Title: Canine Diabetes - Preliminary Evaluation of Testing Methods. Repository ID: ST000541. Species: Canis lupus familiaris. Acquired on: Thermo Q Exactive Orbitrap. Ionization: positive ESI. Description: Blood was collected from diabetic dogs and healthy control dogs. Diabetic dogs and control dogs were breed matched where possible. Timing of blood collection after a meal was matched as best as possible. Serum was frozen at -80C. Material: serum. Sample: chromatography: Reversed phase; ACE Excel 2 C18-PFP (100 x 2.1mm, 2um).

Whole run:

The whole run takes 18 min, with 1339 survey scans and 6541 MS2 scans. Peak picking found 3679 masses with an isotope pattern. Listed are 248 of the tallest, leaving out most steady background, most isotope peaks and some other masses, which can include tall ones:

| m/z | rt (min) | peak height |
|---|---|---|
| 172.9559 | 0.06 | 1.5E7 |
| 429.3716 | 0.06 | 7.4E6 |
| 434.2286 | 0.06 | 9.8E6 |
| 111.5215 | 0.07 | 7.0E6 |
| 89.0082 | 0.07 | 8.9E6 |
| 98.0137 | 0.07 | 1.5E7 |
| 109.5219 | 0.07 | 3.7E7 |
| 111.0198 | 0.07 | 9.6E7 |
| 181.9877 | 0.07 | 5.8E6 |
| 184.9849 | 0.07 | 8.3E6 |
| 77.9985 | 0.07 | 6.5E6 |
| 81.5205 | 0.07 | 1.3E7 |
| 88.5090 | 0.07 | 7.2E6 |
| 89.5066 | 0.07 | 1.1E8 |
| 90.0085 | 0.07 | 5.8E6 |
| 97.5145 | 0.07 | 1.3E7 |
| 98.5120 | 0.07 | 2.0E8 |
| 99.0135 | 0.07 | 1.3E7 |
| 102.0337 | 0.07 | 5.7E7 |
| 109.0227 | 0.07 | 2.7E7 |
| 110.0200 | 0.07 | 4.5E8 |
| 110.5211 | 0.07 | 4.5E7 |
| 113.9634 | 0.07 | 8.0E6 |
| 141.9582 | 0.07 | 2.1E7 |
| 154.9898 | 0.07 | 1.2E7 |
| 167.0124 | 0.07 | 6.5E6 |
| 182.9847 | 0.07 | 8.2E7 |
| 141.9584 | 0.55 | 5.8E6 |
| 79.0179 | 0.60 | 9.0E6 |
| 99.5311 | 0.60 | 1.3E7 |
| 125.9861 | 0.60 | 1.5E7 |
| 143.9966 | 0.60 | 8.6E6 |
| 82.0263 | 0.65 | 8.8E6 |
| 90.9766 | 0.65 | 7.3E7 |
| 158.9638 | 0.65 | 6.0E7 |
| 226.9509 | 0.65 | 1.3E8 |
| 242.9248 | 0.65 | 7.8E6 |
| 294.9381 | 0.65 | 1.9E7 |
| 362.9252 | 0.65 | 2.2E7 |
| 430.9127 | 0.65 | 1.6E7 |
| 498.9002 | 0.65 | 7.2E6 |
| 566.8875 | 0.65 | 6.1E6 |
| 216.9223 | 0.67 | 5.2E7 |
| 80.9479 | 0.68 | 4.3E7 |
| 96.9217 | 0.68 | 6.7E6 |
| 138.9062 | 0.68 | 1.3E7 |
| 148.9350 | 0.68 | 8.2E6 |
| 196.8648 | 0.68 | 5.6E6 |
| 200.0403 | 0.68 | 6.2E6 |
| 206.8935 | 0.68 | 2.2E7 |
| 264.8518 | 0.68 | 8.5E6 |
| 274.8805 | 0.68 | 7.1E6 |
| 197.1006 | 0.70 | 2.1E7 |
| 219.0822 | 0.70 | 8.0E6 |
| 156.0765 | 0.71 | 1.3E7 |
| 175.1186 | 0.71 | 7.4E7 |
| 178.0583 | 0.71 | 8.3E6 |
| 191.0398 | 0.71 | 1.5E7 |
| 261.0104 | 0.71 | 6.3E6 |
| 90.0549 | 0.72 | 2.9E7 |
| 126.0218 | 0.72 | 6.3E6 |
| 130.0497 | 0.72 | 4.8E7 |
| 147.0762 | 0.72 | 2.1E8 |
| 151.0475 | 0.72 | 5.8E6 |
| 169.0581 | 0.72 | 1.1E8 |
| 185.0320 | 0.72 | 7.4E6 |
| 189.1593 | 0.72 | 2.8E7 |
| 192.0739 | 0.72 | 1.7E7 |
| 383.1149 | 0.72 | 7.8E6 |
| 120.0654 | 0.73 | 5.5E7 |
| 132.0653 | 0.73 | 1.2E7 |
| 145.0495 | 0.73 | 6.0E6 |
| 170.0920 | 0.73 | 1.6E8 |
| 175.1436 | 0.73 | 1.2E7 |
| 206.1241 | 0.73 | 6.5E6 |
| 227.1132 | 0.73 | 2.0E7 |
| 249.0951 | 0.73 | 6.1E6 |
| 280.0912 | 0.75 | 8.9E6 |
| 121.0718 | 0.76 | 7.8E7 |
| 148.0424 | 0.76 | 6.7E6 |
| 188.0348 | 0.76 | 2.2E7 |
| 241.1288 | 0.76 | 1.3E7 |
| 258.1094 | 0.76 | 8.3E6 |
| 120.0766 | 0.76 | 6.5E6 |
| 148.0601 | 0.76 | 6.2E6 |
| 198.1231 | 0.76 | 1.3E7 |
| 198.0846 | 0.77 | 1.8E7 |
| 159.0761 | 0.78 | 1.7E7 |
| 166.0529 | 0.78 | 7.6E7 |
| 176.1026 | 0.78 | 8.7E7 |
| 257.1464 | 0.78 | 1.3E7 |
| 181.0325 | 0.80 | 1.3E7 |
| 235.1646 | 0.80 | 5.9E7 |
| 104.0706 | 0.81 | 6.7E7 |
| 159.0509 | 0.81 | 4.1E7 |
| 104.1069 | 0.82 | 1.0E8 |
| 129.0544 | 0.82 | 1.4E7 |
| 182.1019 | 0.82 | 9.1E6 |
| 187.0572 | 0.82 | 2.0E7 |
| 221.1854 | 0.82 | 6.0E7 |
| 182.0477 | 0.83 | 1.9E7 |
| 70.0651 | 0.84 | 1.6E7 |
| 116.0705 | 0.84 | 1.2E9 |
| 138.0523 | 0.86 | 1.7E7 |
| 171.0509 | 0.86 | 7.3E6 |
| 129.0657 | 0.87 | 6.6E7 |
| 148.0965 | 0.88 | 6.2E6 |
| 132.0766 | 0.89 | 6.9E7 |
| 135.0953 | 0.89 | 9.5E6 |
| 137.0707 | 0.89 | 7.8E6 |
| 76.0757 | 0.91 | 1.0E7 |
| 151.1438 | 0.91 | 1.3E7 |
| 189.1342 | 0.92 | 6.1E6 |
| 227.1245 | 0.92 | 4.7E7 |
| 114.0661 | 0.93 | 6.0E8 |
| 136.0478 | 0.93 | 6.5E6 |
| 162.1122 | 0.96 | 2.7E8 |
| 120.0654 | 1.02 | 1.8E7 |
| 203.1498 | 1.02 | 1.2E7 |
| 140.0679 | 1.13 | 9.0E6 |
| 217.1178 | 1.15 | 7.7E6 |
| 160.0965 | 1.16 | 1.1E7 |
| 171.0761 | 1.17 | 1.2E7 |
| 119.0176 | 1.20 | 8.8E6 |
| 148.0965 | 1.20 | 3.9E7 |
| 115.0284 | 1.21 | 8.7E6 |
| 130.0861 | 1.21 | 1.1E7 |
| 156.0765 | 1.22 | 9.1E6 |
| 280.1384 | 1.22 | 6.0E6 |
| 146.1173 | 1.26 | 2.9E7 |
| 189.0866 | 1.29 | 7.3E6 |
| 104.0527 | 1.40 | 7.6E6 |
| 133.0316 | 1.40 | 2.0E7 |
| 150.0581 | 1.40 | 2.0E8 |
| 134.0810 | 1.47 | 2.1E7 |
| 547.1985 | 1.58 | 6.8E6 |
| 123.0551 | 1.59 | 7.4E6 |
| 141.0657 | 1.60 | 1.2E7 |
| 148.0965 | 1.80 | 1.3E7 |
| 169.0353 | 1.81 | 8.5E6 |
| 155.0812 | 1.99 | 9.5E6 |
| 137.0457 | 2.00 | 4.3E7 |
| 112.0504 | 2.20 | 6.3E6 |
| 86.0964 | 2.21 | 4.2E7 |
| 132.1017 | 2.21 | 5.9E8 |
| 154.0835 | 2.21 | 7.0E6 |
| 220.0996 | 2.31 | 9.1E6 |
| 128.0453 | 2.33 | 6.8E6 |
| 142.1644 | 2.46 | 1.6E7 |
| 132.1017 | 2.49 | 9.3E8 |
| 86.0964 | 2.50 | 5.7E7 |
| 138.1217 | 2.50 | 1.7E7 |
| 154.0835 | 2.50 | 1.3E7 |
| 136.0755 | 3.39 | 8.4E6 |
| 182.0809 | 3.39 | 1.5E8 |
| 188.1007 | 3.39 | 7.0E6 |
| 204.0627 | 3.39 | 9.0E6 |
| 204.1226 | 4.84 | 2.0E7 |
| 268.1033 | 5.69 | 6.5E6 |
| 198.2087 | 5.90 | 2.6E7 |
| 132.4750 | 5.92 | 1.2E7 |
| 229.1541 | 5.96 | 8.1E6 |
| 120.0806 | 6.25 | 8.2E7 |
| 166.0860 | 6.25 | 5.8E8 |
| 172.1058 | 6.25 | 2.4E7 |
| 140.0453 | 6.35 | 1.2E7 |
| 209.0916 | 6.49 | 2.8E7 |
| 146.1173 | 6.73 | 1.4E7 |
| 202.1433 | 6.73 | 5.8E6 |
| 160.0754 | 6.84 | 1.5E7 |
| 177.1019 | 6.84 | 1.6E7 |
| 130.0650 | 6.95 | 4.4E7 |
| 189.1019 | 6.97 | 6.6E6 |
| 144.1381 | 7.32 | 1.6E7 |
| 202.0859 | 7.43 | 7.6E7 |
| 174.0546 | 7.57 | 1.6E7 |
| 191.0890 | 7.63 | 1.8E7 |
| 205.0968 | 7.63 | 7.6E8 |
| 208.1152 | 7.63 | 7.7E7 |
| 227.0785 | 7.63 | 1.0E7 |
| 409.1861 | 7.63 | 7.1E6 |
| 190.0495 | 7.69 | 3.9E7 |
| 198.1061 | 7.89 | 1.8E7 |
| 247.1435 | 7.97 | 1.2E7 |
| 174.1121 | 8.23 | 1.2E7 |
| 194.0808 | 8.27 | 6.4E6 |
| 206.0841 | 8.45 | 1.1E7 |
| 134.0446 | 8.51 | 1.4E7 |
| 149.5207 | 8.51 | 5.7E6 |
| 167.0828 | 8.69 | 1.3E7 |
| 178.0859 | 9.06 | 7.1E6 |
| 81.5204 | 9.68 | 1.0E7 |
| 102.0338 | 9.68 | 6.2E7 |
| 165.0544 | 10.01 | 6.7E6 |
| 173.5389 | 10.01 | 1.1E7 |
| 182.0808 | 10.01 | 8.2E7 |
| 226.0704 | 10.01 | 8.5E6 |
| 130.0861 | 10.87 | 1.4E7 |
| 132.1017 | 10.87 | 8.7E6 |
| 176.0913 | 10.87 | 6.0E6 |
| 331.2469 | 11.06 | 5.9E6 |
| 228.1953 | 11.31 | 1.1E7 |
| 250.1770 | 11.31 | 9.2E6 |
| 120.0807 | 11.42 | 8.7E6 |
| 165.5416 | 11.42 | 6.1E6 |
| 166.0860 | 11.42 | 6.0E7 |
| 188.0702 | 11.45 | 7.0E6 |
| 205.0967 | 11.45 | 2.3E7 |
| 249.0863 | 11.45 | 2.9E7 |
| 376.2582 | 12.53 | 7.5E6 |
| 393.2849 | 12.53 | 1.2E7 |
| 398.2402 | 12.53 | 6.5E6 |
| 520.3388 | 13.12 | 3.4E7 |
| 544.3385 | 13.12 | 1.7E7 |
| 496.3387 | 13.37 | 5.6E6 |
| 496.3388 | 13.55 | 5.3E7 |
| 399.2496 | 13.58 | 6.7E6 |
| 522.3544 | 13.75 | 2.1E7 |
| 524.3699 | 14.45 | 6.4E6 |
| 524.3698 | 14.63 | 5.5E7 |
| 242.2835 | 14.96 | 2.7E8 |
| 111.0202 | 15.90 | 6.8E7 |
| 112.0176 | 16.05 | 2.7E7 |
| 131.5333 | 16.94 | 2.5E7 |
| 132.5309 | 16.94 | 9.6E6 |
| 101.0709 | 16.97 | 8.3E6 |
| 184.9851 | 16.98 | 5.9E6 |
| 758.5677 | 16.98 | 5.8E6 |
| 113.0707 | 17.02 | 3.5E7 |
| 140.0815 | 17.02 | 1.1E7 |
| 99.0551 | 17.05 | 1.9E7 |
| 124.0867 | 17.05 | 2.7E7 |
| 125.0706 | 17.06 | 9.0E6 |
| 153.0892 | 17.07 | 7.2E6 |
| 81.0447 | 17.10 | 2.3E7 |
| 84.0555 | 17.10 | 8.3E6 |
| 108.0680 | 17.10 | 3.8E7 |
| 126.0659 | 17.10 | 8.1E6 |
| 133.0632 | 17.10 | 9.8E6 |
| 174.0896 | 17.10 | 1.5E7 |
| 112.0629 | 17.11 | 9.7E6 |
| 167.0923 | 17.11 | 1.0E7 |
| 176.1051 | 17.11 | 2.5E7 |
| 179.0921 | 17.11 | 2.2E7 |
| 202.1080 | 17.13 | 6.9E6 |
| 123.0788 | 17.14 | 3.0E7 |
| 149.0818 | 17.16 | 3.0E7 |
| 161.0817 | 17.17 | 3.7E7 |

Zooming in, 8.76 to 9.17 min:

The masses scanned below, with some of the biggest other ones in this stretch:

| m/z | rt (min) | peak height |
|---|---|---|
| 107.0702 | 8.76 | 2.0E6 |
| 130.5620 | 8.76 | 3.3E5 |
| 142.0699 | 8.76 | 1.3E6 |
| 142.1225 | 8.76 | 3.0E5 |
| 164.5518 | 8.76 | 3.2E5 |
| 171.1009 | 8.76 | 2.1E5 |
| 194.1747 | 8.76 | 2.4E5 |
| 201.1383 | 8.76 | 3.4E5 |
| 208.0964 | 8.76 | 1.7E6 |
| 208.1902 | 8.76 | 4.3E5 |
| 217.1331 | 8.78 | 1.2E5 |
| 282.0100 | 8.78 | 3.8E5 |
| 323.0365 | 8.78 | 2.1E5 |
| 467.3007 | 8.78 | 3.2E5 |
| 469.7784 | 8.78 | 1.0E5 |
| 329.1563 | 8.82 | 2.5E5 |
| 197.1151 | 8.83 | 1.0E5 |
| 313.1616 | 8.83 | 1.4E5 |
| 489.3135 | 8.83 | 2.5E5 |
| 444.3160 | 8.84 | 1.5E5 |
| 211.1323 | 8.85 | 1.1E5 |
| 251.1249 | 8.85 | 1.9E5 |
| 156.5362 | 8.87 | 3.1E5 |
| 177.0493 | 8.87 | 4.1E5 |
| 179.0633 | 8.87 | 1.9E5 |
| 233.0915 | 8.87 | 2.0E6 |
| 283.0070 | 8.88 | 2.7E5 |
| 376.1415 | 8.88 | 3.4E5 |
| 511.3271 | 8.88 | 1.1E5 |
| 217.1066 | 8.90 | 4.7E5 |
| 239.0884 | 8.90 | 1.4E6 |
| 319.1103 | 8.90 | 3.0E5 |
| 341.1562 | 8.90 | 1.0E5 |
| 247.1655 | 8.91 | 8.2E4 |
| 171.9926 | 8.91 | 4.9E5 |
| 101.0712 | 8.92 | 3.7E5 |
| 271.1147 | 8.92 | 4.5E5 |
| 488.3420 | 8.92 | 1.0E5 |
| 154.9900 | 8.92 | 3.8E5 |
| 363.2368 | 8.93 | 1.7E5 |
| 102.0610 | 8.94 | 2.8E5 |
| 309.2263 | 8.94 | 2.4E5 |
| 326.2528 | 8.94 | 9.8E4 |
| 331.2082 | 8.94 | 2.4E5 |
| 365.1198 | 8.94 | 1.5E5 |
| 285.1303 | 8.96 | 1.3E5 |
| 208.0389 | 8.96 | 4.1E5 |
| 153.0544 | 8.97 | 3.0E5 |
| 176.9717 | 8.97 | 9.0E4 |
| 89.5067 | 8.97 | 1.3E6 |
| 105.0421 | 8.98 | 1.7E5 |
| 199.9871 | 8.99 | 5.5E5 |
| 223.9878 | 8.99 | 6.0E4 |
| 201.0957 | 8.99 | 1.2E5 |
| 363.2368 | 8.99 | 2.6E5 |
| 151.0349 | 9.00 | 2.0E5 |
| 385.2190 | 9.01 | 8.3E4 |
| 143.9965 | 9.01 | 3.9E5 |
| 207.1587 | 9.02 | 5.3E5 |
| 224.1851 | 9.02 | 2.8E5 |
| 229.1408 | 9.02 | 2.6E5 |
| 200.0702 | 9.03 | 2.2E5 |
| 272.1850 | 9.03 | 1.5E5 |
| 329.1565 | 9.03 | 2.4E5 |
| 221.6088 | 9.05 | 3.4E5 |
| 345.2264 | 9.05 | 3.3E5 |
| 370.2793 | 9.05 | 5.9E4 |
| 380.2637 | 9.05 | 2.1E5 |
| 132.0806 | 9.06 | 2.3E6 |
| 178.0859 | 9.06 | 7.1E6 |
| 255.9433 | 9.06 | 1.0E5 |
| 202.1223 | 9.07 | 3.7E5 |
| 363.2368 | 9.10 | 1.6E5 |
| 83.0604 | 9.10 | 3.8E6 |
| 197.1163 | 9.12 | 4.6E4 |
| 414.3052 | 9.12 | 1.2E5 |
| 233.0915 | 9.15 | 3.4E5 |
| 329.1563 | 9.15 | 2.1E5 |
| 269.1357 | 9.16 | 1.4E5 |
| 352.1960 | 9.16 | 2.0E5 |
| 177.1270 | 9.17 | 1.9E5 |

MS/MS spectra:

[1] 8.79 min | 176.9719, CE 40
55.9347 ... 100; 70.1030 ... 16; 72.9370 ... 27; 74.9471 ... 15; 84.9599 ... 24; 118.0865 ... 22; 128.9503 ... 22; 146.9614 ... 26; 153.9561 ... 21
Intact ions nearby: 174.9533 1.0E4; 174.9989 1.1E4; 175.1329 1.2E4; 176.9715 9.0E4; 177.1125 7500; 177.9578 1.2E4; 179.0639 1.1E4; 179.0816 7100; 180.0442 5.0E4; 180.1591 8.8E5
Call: Reads as inorganic or metal-containing ion.

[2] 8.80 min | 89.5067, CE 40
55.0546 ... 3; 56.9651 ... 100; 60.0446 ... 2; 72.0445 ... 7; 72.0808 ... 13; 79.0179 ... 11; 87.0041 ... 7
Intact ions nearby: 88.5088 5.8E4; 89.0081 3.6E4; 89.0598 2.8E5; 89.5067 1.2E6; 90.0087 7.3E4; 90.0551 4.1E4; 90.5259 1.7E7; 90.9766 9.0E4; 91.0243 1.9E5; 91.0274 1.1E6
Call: Unknown.

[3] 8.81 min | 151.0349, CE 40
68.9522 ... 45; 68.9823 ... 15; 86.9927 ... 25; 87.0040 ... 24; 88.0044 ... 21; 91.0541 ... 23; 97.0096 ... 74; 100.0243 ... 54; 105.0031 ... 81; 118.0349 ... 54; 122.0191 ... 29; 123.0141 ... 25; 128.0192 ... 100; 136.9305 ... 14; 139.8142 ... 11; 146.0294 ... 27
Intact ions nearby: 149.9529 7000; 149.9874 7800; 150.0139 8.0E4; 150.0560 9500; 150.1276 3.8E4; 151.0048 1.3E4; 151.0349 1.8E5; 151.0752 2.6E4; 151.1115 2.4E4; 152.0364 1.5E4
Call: Probably not a sample metabolite as such: magnesium adduct ion, MgC5H7N2O2+.

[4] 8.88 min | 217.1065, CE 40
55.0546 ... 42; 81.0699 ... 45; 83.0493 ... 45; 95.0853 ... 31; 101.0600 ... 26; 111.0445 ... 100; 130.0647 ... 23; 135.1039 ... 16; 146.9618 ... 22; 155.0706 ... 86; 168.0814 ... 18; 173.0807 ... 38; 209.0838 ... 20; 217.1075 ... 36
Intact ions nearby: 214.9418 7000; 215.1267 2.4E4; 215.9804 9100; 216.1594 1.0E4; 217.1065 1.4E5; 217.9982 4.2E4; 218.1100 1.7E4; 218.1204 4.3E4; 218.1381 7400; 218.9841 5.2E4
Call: Fragments: 155.0706 C8H11O3+, 111.0445 C6H7O2+, 81.0699 C6H9+. Ion formula probably C10H17O5+.
Structure candidates for C10H16O5 [M+H]+, most likely first: Lactone G (AA-DEG), O=C1CCCCC(=O)OCCOCCO1, p=0.20; none of these, p=0.80

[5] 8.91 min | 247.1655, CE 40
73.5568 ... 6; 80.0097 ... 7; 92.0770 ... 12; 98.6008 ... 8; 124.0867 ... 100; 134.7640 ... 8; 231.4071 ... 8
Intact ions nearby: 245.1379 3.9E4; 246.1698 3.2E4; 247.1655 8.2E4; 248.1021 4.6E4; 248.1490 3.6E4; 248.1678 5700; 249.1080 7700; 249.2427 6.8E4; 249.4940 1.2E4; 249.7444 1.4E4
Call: Ion formula probably C12H19N6+. This ion alone may not settle the call.

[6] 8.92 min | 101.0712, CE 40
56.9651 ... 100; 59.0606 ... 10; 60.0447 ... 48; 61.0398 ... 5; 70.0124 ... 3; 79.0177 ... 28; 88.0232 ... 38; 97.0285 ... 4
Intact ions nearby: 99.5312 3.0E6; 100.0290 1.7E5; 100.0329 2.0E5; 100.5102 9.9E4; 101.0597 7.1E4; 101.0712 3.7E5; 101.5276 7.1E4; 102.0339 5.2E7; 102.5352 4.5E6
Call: Ion formula probably C4H9N2O+. This ion alone may not settle the call. Much of the strong signal is not assigned to this ion.

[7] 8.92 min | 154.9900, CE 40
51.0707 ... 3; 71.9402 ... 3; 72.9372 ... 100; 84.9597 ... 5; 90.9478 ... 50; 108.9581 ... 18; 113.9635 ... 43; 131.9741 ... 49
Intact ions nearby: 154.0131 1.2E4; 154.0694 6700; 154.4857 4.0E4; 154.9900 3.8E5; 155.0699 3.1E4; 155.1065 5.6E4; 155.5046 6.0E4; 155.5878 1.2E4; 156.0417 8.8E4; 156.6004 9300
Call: Reads as inorganic or metal-containing ion.

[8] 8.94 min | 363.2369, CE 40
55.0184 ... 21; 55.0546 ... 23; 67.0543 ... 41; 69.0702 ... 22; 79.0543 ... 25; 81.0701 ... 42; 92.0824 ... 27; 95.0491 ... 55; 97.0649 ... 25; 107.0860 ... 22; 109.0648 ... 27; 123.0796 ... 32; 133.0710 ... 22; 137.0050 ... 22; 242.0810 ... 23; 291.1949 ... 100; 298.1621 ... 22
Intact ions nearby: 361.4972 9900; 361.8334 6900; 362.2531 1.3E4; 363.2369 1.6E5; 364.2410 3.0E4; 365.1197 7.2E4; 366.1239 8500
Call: Ion formula probably C18H35O7+.

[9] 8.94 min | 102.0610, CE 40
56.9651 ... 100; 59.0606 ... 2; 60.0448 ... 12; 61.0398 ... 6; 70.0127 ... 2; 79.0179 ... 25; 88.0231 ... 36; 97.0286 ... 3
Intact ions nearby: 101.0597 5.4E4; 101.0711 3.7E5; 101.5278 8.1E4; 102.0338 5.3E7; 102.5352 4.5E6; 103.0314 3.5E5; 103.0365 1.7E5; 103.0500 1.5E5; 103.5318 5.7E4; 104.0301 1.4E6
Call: Not annotated. The spectrum may be mixed.

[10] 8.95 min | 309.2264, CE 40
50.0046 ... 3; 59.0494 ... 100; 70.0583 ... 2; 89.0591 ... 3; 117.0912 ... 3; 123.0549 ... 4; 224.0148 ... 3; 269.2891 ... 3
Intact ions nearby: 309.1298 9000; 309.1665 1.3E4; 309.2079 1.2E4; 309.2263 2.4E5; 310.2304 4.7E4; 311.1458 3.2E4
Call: Likely PPG (5), CC(O)COC(C)COC(C)COC(C)COC(C)CO or a close isomer (C15H32O6, [M+H]+).
Structure candidates for C15H32O6 [M+H]+, most likely first: PPG (5), CC(O)COC(C)COC(C)COC(C)COC(C)CO, p=0.38; CC(O)COC(C)COCC(C)OCC(C)OCC(C)O, p=0.06; CC(O)COCC(C)OC(C)(C)OC(C)COCC(C)O, p=0.04; CC(O)COCC(C)OC(C)COCC(C)OC(C)CO, p=0.03; none of these, p=0.49

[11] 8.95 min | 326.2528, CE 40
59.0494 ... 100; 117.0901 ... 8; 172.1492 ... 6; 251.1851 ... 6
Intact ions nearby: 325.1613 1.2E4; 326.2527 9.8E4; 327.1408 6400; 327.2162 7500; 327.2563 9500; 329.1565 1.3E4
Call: Appears at about the same time as scan 10, and together they fit one molecule, C15H32O6, as [M+H]+ there and [M+NH4]+ here. That would make the ion C15H36NO6+.
Structure candidates for C15H32O6 [M+NH4]+, most likely first: PPG (5), CC(O)COC(C)COC(C)COC(C)COC(C)CO, p=0.12; none of these, p=0.88

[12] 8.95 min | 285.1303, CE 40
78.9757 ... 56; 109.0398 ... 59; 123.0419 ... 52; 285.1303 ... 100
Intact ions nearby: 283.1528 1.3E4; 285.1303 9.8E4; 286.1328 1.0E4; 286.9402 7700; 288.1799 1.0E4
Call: Ion formula probably C12H22NaO6+. This ion alone may not settle the call.

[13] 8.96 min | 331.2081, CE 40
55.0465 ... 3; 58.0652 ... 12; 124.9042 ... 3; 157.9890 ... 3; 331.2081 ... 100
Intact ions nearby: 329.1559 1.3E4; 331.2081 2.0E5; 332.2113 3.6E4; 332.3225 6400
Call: Comes out with scan 10, and the two masses fit one molecule, C15H32O6, as [M+H]+ there and [M+Na]+ here. That would make the ion C15H32NaO6+.

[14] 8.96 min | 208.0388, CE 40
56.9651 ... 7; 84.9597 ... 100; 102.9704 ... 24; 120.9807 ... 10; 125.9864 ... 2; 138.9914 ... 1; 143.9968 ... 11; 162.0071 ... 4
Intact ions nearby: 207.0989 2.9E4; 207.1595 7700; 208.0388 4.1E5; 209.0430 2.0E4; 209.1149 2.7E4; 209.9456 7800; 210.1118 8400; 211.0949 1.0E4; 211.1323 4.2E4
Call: Reads as inorganic or metal-containing ion.

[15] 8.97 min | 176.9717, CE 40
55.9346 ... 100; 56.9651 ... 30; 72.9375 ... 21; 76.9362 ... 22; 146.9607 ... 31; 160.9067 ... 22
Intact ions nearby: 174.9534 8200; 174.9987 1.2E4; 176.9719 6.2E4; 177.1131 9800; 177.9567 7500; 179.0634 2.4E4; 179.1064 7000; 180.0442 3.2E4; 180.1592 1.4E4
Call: Reads as inorganic or metal-containing ion.

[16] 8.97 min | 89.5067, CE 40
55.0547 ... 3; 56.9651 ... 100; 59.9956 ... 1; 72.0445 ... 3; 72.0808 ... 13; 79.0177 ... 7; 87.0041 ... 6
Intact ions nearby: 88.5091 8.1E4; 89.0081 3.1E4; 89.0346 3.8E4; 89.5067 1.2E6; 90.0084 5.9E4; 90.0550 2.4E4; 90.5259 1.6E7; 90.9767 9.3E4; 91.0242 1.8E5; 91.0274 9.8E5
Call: No annotation.

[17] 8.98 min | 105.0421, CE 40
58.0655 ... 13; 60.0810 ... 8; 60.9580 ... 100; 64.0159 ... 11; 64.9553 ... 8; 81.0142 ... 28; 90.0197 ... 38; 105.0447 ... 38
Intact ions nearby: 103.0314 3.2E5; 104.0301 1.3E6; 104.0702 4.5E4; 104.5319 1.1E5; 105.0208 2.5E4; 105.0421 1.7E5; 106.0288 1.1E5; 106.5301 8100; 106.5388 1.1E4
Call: Ion formula C4H6N2Na+; adduct and structure open. This ion alone may not settle the call. Much of the strong signal is not assigned to this ion.

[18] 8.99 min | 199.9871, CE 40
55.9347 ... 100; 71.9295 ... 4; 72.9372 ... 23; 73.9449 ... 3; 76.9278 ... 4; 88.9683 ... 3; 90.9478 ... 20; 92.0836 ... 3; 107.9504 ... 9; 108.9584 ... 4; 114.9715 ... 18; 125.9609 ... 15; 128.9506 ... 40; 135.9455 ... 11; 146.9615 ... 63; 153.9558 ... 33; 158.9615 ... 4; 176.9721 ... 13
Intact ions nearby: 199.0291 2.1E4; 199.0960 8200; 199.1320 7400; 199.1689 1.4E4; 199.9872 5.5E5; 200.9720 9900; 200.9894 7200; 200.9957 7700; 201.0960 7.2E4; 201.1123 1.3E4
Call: Reads as inorganic or metal-containing ion.

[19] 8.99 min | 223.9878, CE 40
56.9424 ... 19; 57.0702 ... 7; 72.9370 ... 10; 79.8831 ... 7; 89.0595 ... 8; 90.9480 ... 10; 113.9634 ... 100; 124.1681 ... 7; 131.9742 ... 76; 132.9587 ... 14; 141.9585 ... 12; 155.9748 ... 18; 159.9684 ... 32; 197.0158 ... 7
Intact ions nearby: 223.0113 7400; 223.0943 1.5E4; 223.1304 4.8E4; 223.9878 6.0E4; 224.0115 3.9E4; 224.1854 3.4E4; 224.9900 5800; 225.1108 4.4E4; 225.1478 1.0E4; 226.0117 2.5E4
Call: Reads as inorganic or metal-containing ion. The spectrum may be mixed.

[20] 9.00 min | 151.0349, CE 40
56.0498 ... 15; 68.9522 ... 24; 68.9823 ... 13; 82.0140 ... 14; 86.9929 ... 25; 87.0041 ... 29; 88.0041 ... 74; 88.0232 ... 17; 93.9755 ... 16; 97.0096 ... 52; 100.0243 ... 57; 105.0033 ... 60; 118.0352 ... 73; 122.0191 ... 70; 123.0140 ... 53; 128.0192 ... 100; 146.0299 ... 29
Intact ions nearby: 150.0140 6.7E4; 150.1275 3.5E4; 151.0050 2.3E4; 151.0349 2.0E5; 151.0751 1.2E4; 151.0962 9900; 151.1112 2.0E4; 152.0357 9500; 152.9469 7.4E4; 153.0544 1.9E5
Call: Probably not a sample metabolite as such: magnesium adduct ion, MgC5H7N2O2+.

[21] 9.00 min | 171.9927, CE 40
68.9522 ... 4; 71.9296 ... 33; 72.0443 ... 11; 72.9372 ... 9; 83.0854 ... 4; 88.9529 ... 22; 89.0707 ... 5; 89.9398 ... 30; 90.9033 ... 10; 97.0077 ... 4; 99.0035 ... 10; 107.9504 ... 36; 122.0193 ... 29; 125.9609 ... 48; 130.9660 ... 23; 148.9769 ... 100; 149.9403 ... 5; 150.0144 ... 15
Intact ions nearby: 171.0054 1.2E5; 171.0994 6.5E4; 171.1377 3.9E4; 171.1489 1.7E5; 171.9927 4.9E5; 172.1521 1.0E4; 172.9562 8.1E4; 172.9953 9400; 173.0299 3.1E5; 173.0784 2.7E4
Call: Reads as inorganic or metal-containing ion.

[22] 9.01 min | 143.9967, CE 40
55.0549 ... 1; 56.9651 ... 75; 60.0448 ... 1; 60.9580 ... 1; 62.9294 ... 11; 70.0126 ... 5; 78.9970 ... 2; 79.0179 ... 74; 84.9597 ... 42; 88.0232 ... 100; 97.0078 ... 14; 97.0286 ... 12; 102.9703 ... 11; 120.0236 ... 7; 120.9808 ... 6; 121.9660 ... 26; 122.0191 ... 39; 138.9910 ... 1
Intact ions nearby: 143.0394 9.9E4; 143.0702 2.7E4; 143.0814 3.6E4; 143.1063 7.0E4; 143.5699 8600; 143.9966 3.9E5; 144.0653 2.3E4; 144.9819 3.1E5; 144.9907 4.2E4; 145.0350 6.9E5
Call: No annotation.

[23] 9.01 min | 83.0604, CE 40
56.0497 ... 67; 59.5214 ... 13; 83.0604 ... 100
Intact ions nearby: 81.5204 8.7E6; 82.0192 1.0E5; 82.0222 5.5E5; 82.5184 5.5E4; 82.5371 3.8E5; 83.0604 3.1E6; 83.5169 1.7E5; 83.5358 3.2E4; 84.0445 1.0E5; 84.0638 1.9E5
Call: Ion formula C4H7N2+; adduct and structure open. A better scan would help confirm this.
Structure candidates for C4H6N2 [M+H]+, most likely first: Fomepizole, Cc1cn[nH]c1, p=0.19; 1-Methylimidazole, Cn1ccnc1, p=0.05; none of these, p=0.76

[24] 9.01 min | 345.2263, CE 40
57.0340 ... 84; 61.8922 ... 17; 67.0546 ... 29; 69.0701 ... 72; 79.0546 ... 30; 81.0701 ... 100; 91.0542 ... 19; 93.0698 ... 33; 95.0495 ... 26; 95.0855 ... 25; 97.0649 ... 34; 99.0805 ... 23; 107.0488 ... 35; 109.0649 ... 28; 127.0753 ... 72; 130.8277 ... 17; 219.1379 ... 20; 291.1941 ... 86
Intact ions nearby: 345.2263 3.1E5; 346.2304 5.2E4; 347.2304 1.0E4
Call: Assigned ions: 127.0753 C7H11O2+, 81.0701 C6H9+, 69.0701 C5H9+, 57.0340 C3H5O+. Ion C18H33O6+, likely [M+H]+ of C18H32O6; structure open.
Structure candidates for C18H32O6 [M+H]+, most likely first: delta14-9-PhytoF, CCC(O)C=CC(O)C1CC(O)C(CCCCCCCC(=O)O)O1, p=0.06; delta14-10-PhytoF, CCC(O)C=CC1OC(C(O)CCCCCCCC(=O)O)CC1O, p=0.06; delta10-13-PhytoF, CCC1OC(C(O)C=CC(O)CCCCCCCC(=O)O)CC1O, p=0.04; none of these, p=0.84

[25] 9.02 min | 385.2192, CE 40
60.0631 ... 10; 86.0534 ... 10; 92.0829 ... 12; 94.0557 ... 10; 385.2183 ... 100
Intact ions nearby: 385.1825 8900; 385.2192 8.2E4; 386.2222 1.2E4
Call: Ion formula C18H34NaO7+; adduct and structure open. This ion alone may not settle the call.

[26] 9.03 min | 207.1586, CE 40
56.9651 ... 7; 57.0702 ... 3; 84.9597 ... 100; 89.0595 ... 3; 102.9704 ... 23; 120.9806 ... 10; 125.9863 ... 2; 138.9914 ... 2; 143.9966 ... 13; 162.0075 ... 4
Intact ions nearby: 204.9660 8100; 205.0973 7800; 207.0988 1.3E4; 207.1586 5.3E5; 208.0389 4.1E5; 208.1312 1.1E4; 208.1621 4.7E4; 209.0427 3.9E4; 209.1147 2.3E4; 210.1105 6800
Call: Ion formula probably C10H23O4+. The call may need more than this one scan. Much of the strong signal is not assigned to this ion.

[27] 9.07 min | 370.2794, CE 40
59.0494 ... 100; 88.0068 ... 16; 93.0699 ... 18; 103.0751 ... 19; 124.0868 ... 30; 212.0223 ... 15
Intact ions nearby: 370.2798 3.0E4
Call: Unknown.

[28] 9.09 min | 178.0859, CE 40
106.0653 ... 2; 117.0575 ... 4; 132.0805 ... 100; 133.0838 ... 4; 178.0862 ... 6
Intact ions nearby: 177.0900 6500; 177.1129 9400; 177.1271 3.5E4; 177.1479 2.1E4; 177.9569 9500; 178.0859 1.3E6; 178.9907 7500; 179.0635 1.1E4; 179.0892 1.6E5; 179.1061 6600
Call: Ion C10H12NO2+, likely [M+H]+ of C10H11NO2; structure open.
Structure candidates for C10H11NO2 [M+H]+, most likely first: 1,2,3,4-tetrahydroquinoline-2-carboxylic acid, O=C(O)C1CCc2ccccc2N1, p=0.44; 1,2,3,4-tetrahydroquinolin-2-yl formate, O=COC1CCc2ccccc2N1, p=0.04; none of these, p=0.52

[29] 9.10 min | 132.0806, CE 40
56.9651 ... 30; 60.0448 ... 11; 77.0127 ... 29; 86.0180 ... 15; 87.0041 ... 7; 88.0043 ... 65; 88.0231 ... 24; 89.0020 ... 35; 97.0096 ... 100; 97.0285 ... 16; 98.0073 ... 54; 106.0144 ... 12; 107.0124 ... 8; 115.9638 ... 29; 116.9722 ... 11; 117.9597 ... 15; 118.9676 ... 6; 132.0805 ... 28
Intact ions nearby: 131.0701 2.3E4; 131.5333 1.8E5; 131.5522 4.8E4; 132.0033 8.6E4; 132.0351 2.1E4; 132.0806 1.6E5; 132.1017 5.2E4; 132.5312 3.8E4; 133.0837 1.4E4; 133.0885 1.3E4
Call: Appears at about the same time as scan 28, whose fragments include this mass, so it may be a piece formed before the scan. Going by this scan only: Ion formula C9H10N+; adduct and structure open. A better scan would help confirm this. Much of the strong signal is not assigned to this ion. The spectrum may be mixed.

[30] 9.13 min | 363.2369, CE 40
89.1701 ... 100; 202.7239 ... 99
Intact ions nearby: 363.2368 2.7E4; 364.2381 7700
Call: Ion formula C18H35O7+; adduct and structure open. A better scan would help confirm this. Much of the strong signal is not assigned to this ion.

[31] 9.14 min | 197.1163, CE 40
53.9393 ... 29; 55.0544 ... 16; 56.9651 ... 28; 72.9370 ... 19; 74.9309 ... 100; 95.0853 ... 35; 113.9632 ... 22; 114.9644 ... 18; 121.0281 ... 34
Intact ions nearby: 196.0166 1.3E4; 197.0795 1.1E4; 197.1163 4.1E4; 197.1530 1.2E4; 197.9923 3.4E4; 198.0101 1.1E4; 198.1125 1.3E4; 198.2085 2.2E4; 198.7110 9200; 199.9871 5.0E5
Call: Unknown.

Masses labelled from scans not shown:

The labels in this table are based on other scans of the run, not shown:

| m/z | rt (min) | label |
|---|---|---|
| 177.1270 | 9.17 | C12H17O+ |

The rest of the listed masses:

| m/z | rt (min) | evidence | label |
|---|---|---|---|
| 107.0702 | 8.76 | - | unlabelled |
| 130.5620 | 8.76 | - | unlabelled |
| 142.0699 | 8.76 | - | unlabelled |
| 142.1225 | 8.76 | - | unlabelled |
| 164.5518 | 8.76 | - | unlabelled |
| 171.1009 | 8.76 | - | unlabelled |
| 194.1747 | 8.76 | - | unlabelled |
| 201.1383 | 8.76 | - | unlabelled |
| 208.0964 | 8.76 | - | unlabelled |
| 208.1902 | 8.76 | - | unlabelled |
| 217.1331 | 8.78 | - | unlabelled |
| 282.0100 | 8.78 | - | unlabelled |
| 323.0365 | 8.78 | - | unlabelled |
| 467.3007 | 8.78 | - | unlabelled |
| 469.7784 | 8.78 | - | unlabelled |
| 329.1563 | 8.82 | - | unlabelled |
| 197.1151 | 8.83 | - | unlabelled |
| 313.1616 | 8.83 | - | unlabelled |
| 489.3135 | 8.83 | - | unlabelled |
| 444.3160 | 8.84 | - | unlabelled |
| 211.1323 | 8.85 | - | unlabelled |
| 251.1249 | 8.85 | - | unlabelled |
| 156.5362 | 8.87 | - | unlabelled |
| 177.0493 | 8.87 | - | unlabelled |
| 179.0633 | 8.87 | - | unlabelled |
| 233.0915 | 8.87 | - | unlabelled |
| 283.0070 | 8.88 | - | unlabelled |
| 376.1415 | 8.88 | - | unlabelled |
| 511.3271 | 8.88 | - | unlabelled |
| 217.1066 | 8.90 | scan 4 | tentatively C10H17O5+ |
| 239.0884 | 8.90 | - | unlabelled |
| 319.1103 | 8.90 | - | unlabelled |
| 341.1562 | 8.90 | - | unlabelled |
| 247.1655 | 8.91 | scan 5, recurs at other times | tentatively C12H19N6+ (perhaps background, or a peak's tail) |
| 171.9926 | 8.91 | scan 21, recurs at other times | probably an inorganic or metal-containing ion (perhaps background, or a peak's tail) |
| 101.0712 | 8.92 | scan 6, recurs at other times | tentatively C4H9N2O+ (the spectrum may be mixed) (perhaps background, or a peak's tail) |
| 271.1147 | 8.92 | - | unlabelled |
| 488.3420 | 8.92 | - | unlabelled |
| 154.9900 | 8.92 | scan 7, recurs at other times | probably an inorganic or metal-containing ion (perhaps background, or a peak's tail) |
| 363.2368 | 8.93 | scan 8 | tentatively C18H35O7+ |
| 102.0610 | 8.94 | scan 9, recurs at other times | unlabelled (perhaps background, or a peak's tail) |
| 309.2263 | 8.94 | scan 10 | likely PPG (5) or an isomer, C15H32O6 [M+H]+, usually a lab contaminant |
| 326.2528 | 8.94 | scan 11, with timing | probably [M+NH4]+ of the molecule that gives 309.2263 (likely PPG (5) or an isomer), usually a lab contaminant |
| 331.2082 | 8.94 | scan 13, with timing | probably [M+Na]+ of the molecule that gives 309.2263 (likely PPG (5) or an isomer), usually a lab contaminant |
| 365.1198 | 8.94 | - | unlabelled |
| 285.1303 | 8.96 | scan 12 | tentatively C12H22NaO6+ |
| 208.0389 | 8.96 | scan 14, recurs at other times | probably an inorganic or metal-containing ion (perhaps background, or a peak's tail) |
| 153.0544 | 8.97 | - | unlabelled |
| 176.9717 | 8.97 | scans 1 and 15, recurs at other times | probably an inorganic or metal-containing ion (perhaps background, or a peak's tail) |
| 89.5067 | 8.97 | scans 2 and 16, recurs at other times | unlabelled (perhaps background, or a peak's tail) |
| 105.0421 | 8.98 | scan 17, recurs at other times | probably C4H6N2Na+ (the spectrum may be mixed) (perhaps background, or a peak's tail) |
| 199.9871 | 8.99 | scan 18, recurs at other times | probably an inorganic or metal-containing ion (perhaps background, or a peak's tail) |
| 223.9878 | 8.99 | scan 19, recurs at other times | probably an inorganic or metal-containing ion (perhaps background, or a peak's tail) |
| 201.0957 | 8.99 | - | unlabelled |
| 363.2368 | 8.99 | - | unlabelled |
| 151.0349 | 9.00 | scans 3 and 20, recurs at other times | probably a magnesium adduct ion (perhaps background, or a peak's tail) |
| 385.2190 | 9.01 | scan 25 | probably C18H34NaO7+ |
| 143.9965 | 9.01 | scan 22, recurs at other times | unlabelled (perhaps background, or a peak's tail) |
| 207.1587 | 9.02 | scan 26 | tentatively C10H23O4+ (the spectrum may be mixed), which with 229.1408 and 224.1851 fits [M+H]+ of C10H22O4 |
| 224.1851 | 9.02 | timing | probably [M+NH4]+ of the molecule that gives 207.1587 (tentatively C10H22O4) |
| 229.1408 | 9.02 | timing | probably [M+Na]+ of the molecule that gives 207.1587 (tentatively C10H22O4) |
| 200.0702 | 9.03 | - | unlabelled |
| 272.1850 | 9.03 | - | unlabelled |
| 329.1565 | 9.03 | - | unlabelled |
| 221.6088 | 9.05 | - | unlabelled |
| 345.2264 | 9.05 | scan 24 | probably C18H32O6 [M+H]+ |
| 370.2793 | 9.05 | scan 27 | unlabelled |
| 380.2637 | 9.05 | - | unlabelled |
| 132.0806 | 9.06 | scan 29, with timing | C9H10N+, probably an in-source fragment of the molecule that gives 178.0859 (C10H11NO2) |
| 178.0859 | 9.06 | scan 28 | probably C10H11NO2 [M+H]+ |
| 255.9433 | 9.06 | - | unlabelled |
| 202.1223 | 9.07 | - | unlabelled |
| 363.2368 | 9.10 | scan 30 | probably C18H35O7+ (the spectrum may be mixed) |
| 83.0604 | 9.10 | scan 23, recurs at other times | probably C4H7N2+ (perhaps background, or a peak's tail) |
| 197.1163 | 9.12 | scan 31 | unlabelled |
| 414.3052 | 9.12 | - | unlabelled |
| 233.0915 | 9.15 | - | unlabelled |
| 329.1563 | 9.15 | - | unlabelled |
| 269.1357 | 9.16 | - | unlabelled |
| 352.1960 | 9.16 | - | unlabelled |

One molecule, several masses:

- At 8.94 min, 3 masses probably come from one molecule, likely PPG (5) or an isomer (C15H32O6), usually a lab contaminant: 309.2263 [M+H]+, 331.2082 [M+Na]+ and 326.2528 [M+NH4]+.
- At 9.02 min, 3 masses probably come from one molecule, C10H22O4: 207.1587 [M+H]+, 229.1408 [M+Na]+ and 224.1851 [M+NH4]+.
- At 9.06 min, 2 masses probably come from one molecule, C10H11NO2: 178.0859 [M+H]+ and 132.0806 fragment.